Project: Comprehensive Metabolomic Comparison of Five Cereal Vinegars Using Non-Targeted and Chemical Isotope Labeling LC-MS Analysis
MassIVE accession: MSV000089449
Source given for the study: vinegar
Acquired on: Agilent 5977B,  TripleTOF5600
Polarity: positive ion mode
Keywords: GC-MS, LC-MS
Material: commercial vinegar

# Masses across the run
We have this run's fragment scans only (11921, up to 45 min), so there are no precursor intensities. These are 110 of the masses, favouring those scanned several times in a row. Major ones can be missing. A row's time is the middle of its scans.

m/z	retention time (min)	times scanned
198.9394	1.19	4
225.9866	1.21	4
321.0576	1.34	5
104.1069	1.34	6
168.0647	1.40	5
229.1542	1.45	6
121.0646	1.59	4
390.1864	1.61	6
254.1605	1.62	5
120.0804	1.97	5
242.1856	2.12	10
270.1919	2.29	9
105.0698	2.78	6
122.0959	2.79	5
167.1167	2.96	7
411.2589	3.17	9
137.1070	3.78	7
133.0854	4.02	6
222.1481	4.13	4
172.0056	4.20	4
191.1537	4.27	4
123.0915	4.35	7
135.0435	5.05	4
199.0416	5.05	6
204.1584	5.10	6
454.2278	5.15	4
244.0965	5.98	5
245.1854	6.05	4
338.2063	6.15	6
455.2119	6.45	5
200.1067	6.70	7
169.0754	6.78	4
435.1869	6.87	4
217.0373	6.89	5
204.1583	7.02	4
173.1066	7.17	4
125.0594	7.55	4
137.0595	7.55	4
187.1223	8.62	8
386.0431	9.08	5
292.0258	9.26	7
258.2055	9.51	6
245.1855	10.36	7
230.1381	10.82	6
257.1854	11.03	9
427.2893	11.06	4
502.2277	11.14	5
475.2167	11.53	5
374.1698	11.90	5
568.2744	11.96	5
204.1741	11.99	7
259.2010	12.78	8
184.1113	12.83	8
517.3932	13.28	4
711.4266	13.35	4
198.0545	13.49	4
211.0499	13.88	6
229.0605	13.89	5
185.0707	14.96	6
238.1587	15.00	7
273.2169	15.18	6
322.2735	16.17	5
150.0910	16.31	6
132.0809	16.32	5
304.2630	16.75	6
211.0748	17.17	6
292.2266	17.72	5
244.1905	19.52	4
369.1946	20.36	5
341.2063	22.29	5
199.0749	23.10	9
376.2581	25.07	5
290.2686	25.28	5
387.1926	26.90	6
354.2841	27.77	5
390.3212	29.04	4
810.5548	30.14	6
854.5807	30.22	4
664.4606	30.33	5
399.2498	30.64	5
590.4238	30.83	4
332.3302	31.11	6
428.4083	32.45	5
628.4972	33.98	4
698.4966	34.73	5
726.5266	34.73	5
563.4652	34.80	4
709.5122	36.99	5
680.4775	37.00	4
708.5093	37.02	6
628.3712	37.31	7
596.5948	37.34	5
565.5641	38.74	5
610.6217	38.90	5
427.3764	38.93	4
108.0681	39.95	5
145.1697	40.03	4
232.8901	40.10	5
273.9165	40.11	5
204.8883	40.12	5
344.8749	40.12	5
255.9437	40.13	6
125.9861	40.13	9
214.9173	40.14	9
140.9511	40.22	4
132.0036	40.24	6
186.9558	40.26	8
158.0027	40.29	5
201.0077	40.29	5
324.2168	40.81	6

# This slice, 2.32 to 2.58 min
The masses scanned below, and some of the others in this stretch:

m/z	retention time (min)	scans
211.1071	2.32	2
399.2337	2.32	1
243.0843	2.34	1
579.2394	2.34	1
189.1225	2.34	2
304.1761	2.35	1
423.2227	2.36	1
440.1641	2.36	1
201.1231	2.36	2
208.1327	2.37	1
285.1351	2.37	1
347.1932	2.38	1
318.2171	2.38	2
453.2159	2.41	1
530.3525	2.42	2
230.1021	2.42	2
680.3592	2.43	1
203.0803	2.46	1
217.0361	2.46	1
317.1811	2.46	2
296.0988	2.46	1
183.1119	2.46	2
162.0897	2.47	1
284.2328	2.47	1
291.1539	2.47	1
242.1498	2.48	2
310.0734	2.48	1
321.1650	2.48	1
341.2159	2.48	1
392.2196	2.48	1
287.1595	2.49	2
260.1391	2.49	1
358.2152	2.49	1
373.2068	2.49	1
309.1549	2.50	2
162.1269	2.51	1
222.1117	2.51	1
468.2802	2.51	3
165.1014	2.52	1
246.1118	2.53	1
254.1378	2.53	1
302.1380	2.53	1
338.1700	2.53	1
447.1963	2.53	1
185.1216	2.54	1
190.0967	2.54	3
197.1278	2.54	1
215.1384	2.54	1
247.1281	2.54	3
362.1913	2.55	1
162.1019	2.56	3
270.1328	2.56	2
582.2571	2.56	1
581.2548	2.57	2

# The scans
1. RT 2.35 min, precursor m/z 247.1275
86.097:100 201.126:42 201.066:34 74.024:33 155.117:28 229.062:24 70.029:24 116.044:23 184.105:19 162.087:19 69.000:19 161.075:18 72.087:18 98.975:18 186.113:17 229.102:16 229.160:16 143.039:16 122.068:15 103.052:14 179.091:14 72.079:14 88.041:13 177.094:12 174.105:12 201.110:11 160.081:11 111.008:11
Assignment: Likely formula C10H18N2O5 ([M+H]+, ion C10H19N2O5+).

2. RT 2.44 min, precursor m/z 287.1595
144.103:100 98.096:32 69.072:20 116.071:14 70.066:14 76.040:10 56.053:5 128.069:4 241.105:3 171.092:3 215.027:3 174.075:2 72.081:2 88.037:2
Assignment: Likely formula C13H22N2O5 ([M+H]+, ion C13H23N2O5+). Likely class: Carboxylic acids and derivatives.
Possible structures for C13H22N2O5 [M+H]+ (probability): CCC(C)C(NCC(=O)O)C(=O)N1CCCC1C(=O)O (in silico) (0.12) | none of these (0.88)
Peak formulas, by exact mass: 70.066 C4H8N+ | 76.040 C2H6NO2+ | 98.096 C6H12N+ | 116.071 C5H10NO2+ | 144.103 C7H14NO2+

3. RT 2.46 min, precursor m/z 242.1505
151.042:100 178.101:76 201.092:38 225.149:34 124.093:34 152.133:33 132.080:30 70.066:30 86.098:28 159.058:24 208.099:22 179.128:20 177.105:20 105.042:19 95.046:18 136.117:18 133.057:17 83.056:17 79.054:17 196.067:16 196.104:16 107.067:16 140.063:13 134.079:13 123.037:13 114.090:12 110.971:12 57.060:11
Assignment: By mass alone: 79.054 C6H7+, 70.066 C4H8N+. Possible markers: 70.066 (proline immonium). Formula: undetermined. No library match.

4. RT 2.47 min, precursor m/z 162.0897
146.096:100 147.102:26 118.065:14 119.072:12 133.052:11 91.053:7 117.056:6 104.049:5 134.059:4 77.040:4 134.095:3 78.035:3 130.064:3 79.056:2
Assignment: Tentative composition C10H12NO+. Possibly formed in the source.

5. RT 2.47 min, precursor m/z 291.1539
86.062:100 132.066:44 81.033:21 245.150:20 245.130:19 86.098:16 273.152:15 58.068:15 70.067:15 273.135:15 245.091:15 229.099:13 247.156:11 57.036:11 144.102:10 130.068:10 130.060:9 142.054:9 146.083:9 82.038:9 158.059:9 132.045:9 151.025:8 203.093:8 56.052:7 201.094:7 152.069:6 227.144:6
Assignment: Losses from the precursor: CH2O2 to 245.150. Formula: undetermined. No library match.

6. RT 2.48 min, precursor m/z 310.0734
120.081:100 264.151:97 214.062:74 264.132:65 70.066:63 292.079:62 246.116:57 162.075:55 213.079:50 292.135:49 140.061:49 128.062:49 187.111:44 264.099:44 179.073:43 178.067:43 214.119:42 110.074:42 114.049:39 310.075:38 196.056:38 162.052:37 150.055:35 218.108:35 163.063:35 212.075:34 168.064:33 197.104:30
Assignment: By mass alone: 120.081 C8H10N+, 70.066 C4H8N+. Possible markers: 120.081 (phenylalanine immonium), 70.066 (proline immonium). Formula: undetermined. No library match.

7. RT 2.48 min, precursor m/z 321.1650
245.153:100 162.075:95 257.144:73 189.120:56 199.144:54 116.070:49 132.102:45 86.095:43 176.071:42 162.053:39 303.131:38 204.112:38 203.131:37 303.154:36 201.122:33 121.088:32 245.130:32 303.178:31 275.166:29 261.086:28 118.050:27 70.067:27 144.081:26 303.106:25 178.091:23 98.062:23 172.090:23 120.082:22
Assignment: By mass alone: 144.081 C10H10N+, 118.050 C4H8NO3+, 116.070 C5H10NO2+. Formula: undetermined. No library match.

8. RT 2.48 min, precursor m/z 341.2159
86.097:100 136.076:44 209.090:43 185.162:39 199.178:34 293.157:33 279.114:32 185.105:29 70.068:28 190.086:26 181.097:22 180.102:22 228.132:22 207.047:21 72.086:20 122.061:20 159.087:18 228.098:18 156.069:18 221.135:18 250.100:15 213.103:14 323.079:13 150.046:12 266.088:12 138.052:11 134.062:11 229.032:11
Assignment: By mass alone: 136.076 C8H10NO+, 86.097 C5H12N+. Possible markers: 136.076 (tyrosine immonium), 86.097 (leucine or isoleucine immonium). Formula: undetermined. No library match.

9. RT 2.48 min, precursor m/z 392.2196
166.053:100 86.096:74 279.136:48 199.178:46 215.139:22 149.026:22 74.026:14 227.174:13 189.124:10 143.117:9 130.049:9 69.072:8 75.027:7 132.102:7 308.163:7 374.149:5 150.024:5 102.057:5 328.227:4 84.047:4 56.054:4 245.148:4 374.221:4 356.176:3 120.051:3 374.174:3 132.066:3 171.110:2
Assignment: Likely formula C17H33N3O5S ([M+H]+, ion C17H34N3O5S+). Likely class: Polypeptides.
Peak formulas, by exact mass: 75.027 C3H7S+ | 86.096 C5H12N+ | 130.049 C5H8NO3+ | 132.102 C6H14NO2+ | 143.117 C7H15N2O+ | 149.026 C5H9O3S+ | 166.053 C5H12NO3S+ | 189.124 C8H17N2O3+ | 215.139 C10H19N2O3+ | 279.136 C11H23N2O4S+ | 308.163 C12H26N3O4S+

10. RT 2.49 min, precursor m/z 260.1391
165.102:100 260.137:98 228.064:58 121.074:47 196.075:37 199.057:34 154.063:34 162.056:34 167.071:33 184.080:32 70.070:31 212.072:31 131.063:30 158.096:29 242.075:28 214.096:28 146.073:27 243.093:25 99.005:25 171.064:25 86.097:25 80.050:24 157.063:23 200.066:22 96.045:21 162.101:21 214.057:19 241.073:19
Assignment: By mass alone: 158.096 C11H12N+, 96.045 C5H6NO+, 86.097 C5H12N+, 80.050 C5H6N+. Possible markers: 86.097 (leucine or isoleucine immonium). Formula: undetermined. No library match.

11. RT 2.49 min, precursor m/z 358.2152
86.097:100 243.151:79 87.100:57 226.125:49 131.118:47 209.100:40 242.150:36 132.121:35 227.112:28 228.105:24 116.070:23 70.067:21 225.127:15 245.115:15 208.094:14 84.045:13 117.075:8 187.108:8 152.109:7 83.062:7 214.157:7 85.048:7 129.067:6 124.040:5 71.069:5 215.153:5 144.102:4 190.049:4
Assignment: Likely formula C16H28N4O5 ([M+H]+, ion C16H29N4O5+). The selected precursor is its M+1 isotope peak.

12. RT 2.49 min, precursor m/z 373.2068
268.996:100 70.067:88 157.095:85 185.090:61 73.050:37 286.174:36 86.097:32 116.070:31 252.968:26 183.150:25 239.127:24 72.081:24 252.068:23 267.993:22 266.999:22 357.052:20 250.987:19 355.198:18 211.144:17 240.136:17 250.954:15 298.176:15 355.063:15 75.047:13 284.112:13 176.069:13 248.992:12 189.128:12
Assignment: Tentative composition C16H29N4O6+. A better scan would help confirm this.

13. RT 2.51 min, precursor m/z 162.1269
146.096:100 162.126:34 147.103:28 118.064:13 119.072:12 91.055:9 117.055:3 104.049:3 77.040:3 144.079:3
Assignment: Likely formula C11H15N ([M+H]+, ion C11H16N+).
Peak formulas, by exact mass: 91.055 C7H7+ | 118.064 C8H8N+ | 119.072 C8H9N+• | 146.096 C10H12N+

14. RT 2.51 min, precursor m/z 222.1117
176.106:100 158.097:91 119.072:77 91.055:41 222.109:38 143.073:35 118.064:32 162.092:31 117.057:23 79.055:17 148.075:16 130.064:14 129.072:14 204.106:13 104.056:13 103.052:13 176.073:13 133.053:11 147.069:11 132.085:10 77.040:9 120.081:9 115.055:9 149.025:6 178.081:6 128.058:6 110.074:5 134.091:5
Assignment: The ion is C12H16NO3+. Likely class: Carboxylic acids and derivatives.
Peak formulas, by exact mass: 79.055 C6H7+ | 91.055 C7H7+ | 115.055 C9H7+ | 117.057 C8H7N+• | 118.064 C8H8N+ | 119.072 C8H9N+• | 120.081 C8H10N+ | 130.064 C9H8N+ | 133.053 C8H7NO+• | 143.073 C10H9N+• | 147.069 C9H9NO+• | 148.075 C9H10NO+ | 149.025 C8H5O3+ | 158.097 C11H12N+ | 162.092 C10H12NO+

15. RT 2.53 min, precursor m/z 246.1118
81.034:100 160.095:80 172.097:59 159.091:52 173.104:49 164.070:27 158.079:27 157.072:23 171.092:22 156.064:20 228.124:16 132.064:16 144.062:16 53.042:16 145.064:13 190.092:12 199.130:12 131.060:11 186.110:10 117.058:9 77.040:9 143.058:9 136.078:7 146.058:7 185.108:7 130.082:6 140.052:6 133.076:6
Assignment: The ion is C14H16NO3+. Possibly formed in the source.

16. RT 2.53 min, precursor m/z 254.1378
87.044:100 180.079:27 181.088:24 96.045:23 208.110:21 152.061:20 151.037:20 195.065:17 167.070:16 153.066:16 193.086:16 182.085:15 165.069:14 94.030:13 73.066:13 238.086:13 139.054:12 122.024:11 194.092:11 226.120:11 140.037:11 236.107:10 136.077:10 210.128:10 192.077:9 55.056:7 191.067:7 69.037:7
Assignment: Likely formula C13H19NO4 ([M+H]+, ion C13H20NO4+).
Peak formulas, by exact mass: 73.066 C4H9O+ | 87.044 C4H7O2+ | 96.045 C5H6NO+ | 122.024 C6H4NO2+ | 136.077 C8H10NO+ | 139.054 C11H7+ | 165.069 C13H9+ | 167.070 C9H11O3+ | 180.079 C10H12O3+• | 181.088 C13H11N+• | 193.086 C11H13O3+ | 195.065 C10H11O4+ | 208.110 C12H16O3+• | 226.120 C12H18O4+•

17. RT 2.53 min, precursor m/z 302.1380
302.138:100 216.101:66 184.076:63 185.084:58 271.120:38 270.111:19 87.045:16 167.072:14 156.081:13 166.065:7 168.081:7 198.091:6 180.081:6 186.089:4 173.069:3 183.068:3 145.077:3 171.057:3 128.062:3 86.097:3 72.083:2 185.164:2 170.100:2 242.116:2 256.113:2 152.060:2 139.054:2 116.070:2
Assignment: Best formula C17H19NO4 as [M+H]+; not identified further.
Peak formulas, by exact mass: 156.081 C11H10N+ | 166.065 C12H8N+ | 167.072 C9H11O3+ | 168.081 C12H10N+ | 180.081 C13H10N+ | 184.076 C12H10NO+ | 185.084 C12H11NO+• | 198.091 C13H12NO+ | 216.101 C13H14NO2+ | 270.111 C16H16NO3+ | 271.120 C16H17NO3+• | 302.138 C17H20NO4+ precursor

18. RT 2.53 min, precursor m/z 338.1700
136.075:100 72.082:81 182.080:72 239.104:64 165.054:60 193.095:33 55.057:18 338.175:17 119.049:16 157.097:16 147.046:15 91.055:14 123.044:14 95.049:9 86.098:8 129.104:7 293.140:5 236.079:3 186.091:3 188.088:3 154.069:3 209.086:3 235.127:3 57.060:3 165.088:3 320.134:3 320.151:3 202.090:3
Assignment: Tentatively Val-Gly-Tyr, CC(C)C(N)C(=O)NCC(=O)NC(Cc1ccc(O)cc1)C(=O)O or a related isomer (C16H23N3O5, [M+H]+). Likely class: Polypeptides.
Peak formulas, by exact mass: 86.098 C5H12N+ | 91.055 C7H7+ | 95.049 C6H7O+ | 119.049 C8H7O+ | 123.044 C7H7O2+ | 136.075 C8H10NO+ | 157.097 C7H13N2O2+ | 165.054 C9H9O3+ | 182.080 C9H12NO3+ | 239.104 C11H15N2O4+ | 338.175 C16H24N3O5+ precursor

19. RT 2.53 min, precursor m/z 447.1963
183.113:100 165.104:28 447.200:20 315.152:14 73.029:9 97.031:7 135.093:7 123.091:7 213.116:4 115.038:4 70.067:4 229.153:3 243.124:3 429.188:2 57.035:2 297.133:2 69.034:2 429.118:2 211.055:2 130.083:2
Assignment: Tentative composition C19H31N2O10+.
Peak formulas, by exact mass: 73.029 C3H5O2+ | 123.091 C7H11N2+ | 165.104 C9H13N2O+ | 183.113 C9H15N2O2+ | 447.200 C19H31N2O10+ precursor

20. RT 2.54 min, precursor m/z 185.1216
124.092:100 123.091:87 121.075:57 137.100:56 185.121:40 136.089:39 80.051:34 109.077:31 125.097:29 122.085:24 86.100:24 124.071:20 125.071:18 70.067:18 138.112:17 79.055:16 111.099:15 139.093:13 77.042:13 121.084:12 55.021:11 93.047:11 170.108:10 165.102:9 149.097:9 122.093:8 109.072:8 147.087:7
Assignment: Formula: undetermined. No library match.

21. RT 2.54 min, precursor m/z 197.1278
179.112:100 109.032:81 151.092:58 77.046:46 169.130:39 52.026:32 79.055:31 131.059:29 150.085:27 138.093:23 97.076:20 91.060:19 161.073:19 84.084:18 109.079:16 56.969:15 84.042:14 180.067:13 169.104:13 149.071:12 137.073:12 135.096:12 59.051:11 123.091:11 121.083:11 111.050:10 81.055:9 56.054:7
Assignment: Likely formula C10H16N2O2 ([M+H]+, ion C10H17N2O2+). Much of the strong signal is not assigned to this ion.

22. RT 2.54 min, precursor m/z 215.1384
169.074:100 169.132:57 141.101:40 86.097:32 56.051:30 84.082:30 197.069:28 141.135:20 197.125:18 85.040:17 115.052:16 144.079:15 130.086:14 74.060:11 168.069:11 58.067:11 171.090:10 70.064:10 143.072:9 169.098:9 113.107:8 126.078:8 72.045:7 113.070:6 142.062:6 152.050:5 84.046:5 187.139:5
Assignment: Likely formula C10H18N2O3 ([M+H]+, ion C10H19N2O3+).
Peak formulas, by exact mass: 70.064 C4H8N+ | 72.045 C3H6NO+ | 74.060 C3H8NO+ | 84.046 C4H6NO+ | 84.082 C5H10N+ | 85.040 C3H5N2O+ | 86.097 C5H12N+ | 113.070 C5H9N2O+ | 113.107 C6H13N2+ | 130.086 C6H12NO2+ | 141.101 C7H13N2O+ | 169.074 C8H11NO3+• | 169.098 C8H13N2O2+ | 169.132 C9H17N2O+

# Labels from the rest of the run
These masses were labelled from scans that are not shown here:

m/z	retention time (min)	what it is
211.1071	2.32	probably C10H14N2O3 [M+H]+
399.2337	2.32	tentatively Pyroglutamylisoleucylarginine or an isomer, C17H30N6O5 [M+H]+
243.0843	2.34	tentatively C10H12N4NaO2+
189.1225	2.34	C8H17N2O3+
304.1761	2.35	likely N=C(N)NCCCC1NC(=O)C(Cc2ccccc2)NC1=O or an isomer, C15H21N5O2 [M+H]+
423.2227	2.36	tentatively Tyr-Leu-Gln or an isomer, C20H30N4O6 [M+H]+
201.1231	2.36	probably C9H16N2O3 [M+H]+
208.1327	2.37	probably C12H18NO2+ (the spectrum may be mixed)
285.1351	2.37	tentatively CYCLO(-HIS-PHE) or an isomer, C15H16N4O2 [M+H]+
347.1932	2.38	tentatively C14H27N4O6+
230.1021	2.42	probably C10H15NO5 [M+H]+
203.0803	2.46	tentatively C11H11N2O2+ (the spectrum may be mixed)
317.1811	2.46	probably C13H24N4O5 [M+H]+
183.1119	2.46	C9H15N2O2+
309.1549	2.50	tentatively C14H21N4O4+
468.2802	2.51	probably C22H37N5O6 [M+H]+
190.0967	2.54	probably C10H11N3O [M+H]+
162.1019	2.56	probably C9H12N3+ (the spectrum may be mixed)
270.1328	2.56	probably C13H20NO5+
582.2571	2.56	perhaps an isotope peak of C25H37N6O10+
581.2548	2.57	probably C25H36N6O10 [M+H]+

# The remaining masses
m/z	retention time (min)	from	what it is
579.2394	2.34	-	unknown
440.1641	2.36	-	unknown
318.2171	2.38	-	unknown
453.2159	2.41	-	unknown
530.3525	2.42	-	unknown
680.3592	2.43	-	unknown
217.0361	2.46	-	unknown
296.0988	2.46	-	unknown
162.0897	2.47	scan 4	tentatively C10H12NO+
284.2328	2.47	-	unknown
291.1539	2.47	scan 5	unknown
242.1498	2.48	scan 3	unknown
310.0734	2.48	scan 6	unknown
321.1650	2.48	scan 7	unknown
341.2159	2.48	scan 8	unknown
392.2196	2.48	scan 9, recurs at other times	probably C17H33N3O5S [M+H]+ (perhaps background, or a peak's tail)
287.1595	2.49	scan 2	probably C13H22N2O5 [M+H]+
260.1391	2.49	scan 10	unknown
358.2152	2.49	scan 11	perhaps an isotope peak of C16H29N4O5+
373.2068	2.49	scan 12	tentatively C16H29N4O6+
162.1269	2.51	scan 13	probably C11H15N [M+H]+
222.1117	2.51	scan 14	C12H16NO3+
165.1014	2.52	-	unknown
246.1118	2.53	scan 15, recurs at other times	probably C14H16NO3+ (perhaps background, or a peak's tail)
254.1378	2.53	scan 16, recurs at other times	probably C13H19NO4 [M+H]+ (perhaps background, or a peak's tail)
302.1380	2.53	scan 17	probably C17H19NO4 [M+H]+
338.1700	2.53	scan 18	tentatively Val-Gly-Tyr or an isomer, C16H23N3O5 [M+H]+
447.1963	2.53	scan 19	tentatively C19H31N2O10+
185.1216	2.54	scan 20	unknown
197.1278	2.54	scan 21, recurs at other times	probably C10H16N2O2 [M+H]+ (the spectrum may be mixed) (perhaps background, or a peak's tail)
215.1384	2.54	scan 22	probably C10H18N2O3 [M+H]+
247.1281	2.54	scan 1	probably C10H18N2O5 [M+H]+
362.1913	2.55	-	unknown